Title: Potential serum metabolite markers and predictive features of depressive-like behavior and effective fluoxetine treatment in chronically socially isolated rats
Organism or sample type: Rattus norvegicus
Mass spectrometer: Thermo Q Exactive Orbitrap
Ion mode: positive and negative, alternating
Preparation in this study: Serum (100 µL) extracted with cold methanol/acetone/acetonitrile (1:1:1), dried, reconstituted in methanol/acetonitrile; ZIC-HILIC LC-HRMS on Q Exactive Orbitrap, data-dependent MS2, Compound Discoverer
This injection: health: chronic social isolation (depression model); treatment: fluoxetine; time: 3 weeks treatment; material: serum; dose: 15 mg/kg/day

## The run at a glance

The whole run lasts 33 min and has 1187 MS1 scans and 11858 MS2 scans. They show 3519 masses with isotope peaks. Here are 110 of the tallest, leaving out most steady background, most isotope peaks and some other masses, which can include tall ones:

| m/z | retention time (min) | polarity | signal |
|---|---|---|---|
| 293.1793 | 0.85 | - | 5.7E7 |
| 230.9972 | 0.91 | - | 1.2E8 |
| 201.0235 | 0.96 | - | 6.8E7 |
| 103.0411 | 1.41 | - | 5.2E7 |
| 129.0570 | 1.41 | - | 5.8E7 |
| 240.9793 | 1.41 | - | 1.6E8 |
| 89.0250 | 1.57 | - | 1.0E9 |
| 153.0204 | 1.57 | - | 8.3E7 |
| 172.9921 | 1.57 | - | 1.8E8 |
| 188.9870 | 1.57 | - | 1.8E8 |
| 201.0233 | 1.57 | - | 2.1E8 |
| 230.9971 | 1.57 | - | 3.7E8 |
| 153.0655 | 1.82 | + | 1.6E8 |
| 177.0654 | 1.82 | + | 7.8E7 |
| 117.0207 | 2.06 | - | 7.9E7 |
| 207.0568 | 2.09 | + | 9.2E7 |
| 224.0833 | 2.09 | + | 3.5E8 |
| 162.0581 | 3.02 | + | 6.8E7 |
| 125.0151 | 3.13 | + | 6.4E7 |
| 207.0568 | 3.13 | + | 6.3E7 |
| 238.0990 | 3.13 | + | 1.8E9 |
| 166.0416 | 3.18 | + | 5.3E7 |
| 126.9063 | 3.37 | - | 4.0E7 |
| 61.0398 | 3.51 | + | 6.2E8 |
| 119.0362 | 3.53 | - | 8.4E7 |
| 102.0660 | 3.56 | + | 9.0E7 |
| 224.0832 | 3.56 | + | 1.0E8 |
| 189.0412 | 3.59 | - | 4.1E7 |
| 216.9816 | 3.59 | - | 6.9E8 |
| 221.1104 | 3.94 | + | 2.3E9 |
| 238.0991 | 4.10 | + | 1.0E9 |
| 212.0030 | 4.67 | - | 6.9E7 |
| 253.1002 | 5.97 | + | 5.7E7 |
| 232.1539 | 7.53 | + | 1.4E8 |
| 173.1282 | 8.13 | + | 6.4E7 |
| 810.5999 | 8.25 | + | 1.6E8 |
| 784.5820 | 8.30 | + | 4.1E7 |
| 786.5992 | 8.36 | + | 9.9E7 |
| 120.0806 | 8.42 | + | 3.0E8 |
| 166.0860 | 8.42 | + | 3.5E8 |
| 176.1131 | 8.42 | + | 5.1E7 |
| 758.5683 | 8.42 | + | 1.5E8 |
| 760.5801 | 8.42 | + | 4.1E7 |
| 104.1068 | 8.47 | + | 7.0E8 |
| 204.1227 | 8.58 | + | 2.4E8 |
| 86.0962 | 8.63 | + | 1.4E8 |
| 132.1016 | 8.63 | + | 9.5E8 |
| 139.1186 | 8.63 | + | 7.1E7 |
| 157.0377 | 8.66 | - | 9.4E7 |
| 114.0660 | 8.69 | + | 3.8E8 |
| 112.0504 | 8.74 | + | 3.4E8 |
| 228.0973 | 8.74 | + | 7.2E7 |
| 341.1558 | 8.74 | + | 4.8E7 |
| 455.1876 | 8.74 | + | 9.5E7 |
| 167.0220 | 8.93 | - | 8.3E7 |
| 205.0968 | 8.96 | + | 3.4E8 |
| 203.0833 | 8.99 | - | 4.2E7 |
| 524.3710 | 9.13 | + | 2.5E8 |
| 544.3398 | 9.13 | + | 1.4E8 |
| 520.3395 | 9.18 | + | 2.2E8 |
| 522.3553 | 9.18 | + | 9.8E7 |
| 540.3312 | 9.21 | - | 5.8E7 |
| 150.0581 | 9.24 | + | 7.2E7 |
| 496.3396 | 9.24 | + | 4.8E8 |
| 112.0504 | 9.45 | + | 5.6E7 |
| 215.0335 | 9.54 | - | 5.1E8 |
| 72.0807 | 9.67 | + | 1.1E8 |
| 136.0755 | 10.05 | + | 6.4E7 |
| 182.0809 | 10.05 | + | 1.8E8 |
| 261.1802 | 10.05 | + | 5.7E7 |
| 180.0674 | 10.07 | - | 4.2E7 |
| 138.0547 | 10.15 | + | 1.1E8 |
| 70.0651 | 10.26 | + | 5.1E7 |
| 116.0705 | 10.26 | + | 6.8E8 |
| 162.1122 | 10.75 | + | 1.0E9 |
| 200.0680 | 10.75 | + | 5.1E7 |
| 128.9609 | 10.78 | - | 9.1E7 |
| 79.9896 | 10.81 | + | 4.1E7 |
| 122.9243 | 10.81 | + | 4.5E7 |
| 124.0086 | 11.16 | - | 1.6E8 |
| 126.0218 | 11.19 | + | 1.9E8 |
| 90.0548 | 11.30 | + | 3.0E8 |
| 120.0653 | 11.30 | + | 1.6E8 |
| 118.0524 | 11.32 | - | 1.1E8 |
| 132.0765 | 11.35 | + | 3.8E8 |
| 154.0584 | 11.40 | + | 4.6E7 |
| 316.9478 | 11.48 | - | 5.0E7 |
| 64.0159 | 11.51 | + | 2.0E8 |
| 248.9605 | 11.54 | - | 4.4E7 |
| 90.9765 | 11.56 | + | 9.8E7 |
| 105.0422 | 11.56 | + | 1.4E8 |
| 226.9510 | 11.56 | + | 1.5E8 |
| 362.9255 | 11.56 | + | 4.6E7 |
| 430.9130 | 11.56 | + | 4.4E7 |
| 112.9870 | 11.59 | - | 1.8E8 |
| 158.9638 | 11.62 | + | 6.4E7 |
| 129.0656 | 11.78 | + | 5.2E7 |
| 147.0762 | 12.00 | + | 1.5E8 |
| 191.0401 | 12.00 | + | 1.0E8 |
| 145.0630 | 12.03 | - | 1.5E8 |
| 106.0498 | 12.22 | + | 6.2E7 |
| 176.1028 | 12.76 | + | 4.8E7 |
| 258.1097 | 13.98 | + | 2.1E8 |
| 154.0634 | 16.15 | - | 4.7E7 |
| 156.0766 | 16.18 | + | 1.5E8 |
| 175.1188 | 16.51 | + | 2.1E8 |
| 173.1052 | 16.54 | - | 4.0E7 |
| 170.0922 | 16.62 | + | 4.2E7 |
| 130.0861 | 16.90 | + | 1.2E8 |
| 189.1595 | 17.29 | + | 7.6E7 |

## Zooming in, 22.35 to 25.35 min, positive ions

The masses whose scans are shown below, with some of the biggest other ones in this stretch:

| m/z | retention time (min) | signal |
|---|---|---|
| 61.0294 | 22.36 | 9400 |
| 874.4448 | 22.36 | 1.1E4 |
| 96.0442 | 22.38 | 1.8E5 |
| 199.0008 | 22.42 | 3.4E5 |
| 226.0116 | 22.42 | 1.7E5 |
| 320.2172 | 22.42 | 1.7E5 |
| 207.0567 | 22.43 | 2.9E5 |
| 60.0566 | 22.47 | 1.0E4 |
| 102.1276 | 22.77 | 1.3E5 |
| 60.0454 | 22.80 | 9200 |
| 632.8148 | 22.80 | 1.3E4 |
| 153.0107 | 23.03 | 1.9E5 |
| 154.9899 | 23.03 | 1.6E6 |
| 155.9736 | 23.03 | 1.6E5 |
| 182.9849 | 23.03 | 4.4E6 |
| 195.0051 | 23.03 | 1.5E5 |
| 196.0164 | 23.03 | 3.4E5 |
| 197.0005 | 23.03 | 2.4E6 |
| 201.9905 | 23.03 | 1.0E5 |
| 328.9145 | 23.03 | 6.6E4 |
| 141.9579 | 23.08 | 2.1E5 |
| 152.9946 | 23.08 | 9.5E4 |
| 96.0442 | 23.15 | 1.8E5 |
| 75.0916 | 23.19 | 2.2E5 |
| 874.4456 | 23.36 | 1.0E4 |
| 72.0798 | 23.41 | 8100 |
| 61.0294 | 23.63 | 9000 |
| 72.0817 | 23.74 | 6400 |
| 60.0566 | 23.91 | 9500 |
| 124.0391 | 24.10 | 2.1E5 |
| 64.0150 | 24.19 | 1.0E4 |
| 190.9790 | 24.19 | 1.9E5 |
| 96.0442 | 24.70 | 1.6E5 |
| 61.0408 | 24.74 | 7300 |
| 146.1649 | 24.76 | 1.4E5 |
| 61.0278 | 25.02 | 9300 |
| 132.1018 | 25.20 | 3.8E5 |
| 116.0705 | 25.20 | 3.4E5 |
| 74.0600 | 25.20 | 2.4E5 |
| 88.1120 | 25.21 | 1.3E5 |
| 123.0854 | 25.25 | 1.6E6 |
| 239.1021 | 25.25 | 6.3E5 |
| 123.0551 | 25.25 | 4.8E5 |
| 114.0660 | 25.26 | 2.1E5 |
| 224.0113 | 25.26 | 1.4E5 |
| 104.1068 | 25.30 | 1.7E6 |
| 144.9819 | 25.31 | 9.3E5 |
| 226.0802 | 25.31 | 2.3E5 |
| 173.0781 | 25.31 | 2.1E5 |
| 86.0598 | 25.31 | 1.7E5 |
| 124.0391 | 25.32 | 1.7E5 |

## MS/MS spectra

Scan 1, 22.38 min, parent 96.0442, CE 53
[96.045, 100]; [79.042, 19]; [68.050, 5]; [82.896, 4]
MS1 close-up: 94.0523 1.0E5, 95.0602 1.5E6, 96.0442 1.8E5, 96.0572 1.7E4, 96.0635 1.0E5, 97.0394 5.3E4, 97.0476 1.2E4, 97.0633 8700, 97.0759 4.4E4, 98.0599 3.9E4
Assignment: Likely formula C5H5NO ([M+H]+, ion C5H6NO+).
Structure candidates for C5H5NO [M+H]+, most likely first:
- 37% Pyridine-N-oxide, [O-][n+]1ccccc1
- 5% [O-]C1C=CC=[N+]=C1
- 4% 3H-pyrrole-5-carbaldehyde, O=CC1=CCC=N1
- 54% something else
Fragment ions:
- 68.050 C4H6N+
- 79.042 C5H5N+•
- 96.045 precursor

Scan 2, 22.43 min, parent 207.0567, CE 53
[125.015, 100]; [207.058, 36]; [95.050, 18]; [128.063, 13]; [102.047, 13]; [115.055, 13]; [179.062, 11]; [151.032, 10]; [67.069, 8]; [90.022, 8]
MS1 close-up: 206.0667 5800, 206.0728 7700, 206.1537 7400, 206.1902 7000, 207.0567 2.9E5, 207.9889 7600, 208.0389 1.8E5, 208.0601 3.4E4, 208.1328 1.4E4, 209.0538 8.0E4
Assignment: Composition C12H12ClO+; not identified further. A better scan would help confirm this.
Structure candidates for C12H13ClO2 [M+H-H2O]+, most likely first:
- 14% 2-(2-chlorophenyl)-2-hydroxycyclohexan-1-one, O=C1CCCCC1(O)c1ccccc1Cl
- 86% something else
Fragment ions:
- 95.050 C6H7O+
- 102.047 C8H6+•
- 115.055 C9H7+
- 125.015 C7H6Cl+
- 128.063 C10H8+•
- 151.032 C9H8Cl+
- 179.062 C11H12Cl+
- 207.058 precursor

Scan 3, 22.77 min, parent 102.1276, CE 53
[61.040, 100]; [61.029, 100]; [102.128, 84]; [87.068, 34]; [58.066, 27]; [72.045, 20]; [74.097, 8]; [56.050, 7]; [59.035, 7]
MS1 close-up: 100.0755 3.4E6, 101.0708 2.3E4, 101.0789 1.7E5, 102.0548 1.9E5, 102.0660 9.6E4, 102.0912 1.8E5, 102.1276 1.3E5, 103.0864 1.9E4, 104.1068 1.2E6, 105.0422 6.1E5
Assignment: Composition C6H16N+; not identified further. Some main peaks are unassigned, so the spectrum may be mixed. The spectrum may be mixed.

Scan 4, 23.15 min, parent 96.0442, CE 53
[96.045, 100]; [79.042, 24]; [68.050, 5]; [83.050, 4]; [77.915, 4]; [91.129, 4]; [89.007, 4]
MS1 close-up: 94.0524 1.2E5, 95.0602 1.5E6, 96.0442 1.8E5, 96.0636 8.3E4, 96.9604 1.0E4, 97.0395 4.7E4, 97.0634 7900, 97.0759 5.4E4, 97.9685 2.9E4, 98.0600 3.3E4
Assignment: Likely formula C5H5NO ([M+H]+, ion C5H6NO+).
Structure candidates for C5H5NO [M+H]+, most likely first:
- 46% Pyridine-N-oxide, [O-][n+]1ccccc1
- 6% [O-]C1C=CC=[N+]=C1
- 48% something else
Fragment ions:
- 68.050 C4H6N+
- 79.042 C5H5N+•
- 96.045 precursor

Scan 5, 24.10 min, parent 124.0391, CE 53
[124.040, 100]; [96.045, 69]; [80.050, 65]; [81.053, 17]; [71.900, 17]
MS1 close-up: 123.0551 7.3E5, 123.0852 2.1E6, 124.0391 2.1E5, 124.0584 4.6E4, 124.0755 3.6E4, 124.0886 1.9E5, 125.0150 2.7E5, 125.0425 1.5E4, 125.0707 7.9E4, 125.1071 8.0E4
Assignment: Likely formula C6H5NO2 ([M+H]+, ion C6H6NO2+). Likely class: Pyridines and derivatives.
Structure candidates for C6H5NO2 [M+H]+, most likely first:
- 48% nicotinic acid, O=C(O)c1cccnc1
- 20% Isonicotinic acid, O=C(O)c1ccncc1
- 32% something else
Fragment ions:
- 80.050 C5H6N+
- 96.045 C5H6NO+
- 124.040 precursor

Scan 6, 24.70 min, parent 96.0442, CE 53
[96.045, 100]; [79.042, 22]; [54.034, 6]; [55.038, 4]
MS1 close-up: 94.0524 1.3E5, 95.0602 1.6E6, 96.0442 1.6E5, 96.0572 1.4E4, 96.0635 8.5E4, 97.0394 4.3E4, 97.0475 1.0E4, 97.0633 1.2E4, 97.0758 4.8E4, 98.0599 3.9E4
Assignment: Likely formula C5H5NO ([M+H]+, ion C5H6NO+).
Structure candidates for C5H5NO [M+H]+, most likely first:
- 46% Pyridine-N-oxide, [O-][n+]1ccccc1
- 21% N-cyclopenta-2,4-dien-1-ylidenehydroxylamine, ON=C1C=CC=C1
- 33% something else
Fragment ions:
- 54.034 C3H4N+
- 79.042 C5H5N+•
- 96.045 precursor

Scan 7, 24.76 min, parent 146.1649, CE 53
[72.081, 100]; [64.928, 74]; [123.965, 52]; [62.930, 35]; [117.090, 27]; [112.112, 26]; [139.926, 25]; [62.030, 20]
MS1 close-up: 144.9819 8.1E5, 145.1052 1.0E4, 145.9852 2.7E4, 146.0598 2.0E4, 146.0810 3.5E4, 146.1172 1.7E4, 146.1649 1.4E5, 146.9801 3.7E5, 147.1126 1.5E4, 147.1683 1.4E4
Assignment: [M+H]+ of C7H19N3, probably spermidine, NCCCCNCCCN. Some main peaks are unassigned, so the spectrum may be mixed.

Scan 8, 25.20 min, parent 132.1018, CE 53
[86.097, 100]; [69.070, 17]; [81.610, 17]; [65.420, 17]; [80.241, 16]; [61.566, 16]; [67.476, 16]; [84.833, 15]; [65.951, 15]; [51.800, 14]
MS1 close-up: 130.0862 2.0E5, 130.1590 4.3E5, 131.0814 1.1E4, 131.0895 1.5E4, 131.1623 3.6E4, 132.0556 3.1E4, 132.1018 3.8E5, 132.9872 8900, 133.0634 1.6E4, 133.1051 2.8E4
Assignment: Likely formula C6H13NO2 ([M+H]+, ion C6H14NO2+). Some main peaks are unassigned, so the spectrum may be mixed.

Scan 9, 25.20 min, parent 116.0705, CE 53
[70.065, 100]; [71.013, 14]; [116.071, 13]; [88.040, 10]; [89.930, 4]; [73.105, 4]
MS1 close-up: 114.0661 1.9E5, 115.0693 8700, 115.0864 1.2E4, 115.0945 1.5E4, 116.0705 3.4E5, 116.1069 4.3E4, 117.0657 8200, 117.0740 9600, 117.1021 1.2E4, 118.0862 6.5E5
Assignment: [M+H]+ of C5H9NO2; best candidate, uncertain: Proline, O=C(O)C1CCCN1. Likely class: Carboxylic acids and derivatives.
Structure candidates for C5H9NO2 [M+H]+, most likely first:
- 59% Proline, O=C(O)C1CCCN1
- 41% something else
Fragment ions:
- 70.065 C4H8N+
- 71.013 C3H3O2+
- 88.040 C3H6NO2+
- 116.071 precursor

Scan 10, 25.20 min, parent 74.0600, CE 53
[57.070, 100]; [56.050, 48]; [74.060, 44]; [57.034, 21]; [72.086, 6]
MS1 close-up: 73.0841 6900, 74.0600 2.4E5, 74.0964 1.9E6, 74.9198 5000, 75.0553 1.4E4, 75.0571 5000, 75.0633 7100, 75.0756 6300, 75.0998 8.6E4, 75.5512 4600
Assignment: Tentative composition C3H8NO+. The call may need more than this one scan. The spectrum may be mixed.

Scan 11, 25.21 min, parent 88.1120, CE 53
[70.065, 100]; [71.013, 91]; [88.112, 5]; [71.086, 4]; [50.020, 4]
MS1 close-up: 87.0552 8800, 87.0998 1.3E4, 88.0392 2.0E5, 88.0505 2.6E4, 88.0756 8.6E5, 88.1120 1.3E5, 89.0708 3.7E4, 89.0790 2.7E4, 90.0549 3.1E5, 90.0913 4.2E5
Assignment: Composition C5H14N+; not identified further. The spectrum may be mixed.

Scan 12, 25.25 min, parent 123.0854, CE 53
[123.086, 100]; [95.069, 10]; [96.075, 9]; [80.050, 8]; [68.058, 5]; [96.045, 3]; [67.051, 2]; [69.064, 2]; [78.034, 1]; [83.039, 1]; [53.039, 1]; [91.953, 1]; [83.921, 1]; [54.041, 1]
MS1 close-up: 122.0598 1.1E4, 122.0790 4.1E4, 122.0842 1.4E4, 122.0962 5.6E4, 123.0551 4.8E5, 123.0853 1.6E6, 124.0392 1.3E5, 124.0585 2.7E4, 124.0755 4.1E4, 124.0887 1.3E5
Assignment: Losses from the precursor: HCN to 96.075.

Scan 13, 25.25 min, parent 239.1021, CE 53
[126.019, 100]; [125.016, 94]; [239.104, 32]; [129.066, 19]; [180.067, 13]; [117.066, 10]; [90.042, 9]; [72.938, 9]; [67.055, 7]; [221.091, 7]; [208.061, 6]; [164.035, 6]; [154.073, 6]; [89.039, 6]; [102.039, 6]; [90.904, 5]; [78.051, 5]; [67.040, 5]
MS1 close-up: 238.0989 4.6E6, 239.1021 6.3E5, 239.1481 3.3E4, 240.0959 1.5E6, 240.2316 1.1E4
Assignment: Composition C13H17ClNO+; not identified further. What was isolated is the M+1 isotope of that ion.

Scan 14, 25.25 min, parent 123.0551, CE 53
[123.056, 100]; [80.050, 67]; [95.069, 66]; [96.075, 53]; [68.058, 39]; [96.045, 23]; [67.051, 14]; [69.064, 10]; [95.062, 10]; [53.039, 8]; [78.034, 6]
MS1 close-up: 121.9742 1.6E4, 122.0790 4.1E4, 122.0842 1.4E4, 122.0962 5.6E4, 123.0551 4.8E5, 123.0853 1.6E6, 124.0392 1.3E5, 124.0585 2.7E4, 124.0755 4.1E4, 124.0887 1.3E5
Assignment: [M+H]+ of C6H6N2O: Nicotinamide, NC(=O)c1cccnc1. The spectrum may be mixed.

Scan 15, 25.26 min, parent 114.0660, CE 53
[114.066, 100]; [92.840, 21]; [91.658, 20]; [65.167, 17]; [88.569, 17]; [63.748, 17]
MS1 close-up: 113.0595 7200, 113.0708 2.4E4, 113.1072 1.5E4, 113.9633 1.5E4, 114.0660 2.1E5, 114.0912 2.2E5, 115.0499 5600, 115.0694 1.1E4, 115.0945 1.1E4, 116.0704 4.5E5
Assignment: Composition C4H8N3O+; not identified further. A better scan would help confirm this. The spectrum may be mixed.

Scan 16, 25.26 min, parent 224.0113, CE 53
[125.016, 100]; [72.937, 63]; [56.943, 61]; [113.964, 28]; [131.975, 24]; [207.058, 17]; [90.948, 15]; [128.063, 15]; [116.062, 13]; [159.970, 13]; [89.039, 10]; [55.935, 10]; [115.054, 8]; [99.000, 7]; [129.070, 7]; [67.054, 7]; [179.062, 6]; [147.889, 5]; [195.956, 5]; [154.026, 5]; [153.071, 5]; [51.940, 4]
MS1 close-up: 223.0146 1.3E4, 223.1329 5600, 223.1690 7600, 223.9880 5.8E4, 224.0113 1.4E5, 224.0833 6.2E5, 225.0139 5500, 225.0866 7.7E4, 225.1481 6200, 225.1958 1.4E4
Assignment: Not annotated. The spectrum may be mixed.

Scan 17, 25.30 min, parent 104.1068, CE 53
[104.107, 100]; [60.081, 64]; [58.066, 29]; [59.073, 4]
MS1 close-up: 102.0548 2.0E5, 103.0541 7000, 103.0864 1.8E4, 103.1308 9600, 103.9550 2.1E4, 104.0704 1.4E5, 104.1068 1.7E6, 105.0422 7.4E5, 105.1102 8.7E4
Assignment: [M]+ of C5H14NO; best candidate, uncertain: Choline, C[N+](C)(C)CCO.
Structure candidates for C5H14NO [M]+, most likely first:
- 67% Choline, C[N+](C)(C)CCO
- 33% something else
Fragment ions:
- 58.066 C3H8N+
- 60.081 C3H10N+
- 104.107 precursor

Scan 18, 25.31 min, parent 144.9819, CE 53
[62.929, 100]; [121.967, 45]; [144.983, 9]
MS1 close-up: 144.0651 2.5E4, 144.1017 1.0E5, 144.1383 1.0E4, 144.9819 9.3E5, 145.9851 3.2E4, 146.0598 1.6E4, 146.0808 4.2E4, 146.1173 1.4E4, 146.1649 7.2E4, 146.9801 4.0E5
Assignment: Reads as inorganic or metal-containing ion.

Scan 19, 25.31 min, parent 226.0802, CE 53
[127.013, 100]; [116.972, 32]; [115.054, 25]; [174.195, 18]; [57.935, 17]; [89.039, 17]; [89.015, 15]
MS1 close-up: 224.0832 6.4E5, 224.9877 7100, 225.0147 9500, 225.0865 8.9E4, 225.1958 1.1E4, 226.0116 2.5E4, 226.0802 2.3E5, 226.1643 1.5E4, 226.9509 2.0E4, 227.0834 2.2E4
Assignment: Composition C12H15ClNO+; not identified further. What was isolated is the M+2 isotope of that ion.

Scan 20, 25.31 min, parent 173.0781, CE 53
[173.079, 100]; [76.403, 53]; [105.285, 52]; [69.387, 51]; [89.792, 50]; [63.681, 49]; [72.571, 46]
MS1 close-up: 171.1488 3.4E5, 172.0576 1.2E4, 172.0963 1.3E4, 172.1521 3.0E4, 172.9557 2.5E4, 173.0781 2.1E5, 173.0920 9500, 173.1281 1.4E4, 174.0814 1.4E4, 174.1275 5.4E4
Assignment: Tentative composition C6H14NaO4+. Another ion of the same compound would help confirm this. Some main peaks are unassigned, so the spectrum may be mixed.

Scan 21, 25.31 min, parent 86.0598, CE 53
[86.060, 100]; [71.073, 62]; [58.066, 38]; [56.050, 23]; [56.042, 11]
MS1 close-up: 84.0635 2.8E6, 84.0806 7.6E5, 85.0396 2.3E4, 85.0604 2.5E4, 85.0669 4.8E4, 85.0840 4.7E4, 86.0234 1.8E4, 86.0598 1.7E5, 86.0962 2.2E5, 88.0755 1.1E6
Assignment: Likely formula C4H7NO ([M+H]+, ion C4H8NO+). The spectrum may be mixed.

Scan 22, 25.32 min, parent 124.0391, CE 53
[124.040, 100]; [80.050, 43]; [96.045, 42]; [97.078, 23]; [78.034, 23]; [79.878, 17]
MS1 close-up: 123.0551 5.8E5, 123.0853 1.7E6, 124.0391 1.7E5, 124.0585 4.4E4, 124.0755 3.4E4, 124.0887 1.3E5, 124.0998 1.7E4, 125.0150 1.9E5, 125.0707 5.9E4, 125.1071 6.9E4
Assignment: Tentatively nicotinic acid, O=C(O)c1cccnc1 or a related isomer (C6H5NO2, [M+H]+). Likely class: Pyridines and derivatives. The spectrum may be mixed.
Structure candidates for C6H5NO2 [M+H]+, most likely first:
- 48% nicotinic acid, O=C(O)c1cccnc1
- 13% Isonicotinic acid, O=C(O)c1ccncc1
- 39% something else
Fragment ions:
- 78.034 C5H4N+
- 80.050 C5H6N+
- 96.045 C5H6NO+
- 124.040 precursor

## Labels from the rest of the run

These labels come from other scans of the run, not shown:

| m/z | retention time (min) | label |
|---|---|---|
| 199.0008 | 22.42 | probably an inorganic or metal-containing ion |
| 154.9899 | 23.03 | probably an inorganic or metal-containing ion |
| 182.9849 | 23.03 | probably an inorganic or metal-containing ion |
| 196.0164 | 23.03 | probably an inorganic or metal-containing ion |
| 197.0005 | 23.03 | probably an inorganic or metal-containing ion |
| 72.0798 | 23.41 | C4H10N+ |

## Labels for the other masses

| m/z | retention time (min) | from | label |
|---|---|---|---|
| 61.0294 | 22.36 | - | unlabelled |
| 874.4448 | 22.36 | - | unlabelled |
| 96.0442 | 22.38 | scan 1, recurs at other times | probably C5H5NO [M+H]+ (perhaps background, or a peak's tail) |
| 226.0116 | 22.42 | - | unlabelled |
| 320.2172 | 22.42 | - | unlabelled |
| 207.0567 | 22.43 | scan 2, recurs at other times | probably C12H12ClO+ (perhaps background, or a peak's tail) |
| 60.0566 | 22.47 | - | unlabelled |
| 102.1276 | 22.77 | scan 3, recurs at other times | probably C6H16N+ (the spectrum may be mixed) (perhaps background, or a peak's tail) |
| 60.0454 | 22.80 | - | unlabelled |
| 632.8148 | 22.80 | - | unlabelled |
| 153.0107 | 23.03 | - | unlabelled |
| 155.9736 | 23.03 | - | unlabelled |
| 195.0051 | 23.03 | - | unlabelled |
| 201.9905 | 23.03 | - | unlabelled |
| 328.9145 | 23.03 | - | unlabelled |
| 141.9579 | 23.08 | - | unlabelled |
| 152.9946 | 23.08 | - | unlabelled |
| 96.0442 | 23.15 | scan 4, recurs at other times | probably C5H5NO [M+H]+ (perhaps background, or a peak's tail) |
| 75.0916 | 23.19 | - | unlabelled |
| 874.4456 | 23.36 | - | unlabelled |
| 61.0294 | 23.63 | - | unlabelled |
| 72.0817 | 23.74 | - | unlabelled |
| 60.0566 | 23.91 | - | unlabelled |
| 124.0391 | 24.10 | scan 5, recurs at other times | probably C6H5NO2 [M+H]+ (perhaps background, or a peak's tail) |
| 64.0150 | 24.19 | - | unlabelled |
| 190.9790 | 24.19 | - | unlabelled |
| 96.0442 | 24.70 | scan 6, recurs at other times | probably C5H5NO [M+H]+ (perhaps background, or a peak's tail) |
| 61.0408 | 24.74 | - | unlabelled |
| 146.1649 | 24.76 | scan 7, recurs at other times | likely spermidine, C7H19N3 [M+H]+ (the spectrum may be mixed) (perhaps background, or a peak's tail) |
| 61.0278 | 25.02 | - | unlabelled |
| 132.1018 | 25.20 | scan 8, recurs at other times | probably C6H13NO2 [M+H]+ (the spectrum may be mixed) (perhaps background, or a peak's tail) |
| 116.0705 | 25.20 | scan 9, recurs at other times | tentatively Proline, C5H9NO2 [M+H]+ (perhaps background, or a peak's tail) |
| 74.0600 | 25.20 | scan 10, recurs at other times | tentatively C3H8NO+ (the spectrum may be mixed) (perhaps background, or a peak's tail) |
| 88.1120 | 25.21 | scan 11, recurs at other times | probably C5H14N+ (the spectrum may be mixed) (perhaps background, or a peak's tail) |
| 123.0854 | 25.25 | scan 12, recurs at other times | unlabelled (perhaps background, or a peak's tail) |
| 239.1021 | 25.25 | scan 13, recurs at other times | perhaps an isotope peak of C13H17ClNO+ (perhaps background, or a peak's tail) |
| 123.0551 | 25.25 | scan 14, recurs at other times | likely Nicotinamide, C6H6N2O [M+H]+ (the spectrum may be mixed) (perhaps background, or a peak's tail) |
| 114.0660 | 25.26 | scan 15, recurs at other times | probably C4H8N3O+ (the spectrum may be mixed) (perhaps background, or a peak's tail) |
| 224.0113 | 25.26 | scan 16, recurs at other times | unlabelled (perhaps background, or a peak's tail) |
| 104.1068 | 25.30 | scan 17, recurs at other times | tentatively Choline, C5H14NO [M]+ (perhaps background, or a peak's tail) |
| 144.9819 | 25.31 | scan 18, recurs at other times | probably an inorganic or metal-containing ion (perhaps background, or a peak's tail) |
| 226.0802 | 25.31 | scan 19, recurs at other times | perhaps an isotope peak of C12H15ClNO+ (perhaps background, or a peak's tail) |
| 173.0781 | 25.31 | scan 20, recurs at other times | tentatively C6H14NaO4+ (the spectrum may be mixed) (perhaps background, or a peak's tail) |
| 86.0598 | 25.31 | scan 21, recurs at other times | probably C4H7NO [M+H]+ (the spectrum may be mixed) (perhaps background, or a peak's tail) |
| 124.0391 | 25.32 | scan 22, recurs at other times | tentatively nicotinic acid or an isomer, C6H5NO2 [M+H]+ (the spectrum may be mixed) (perhaps background, or a peak's tail) |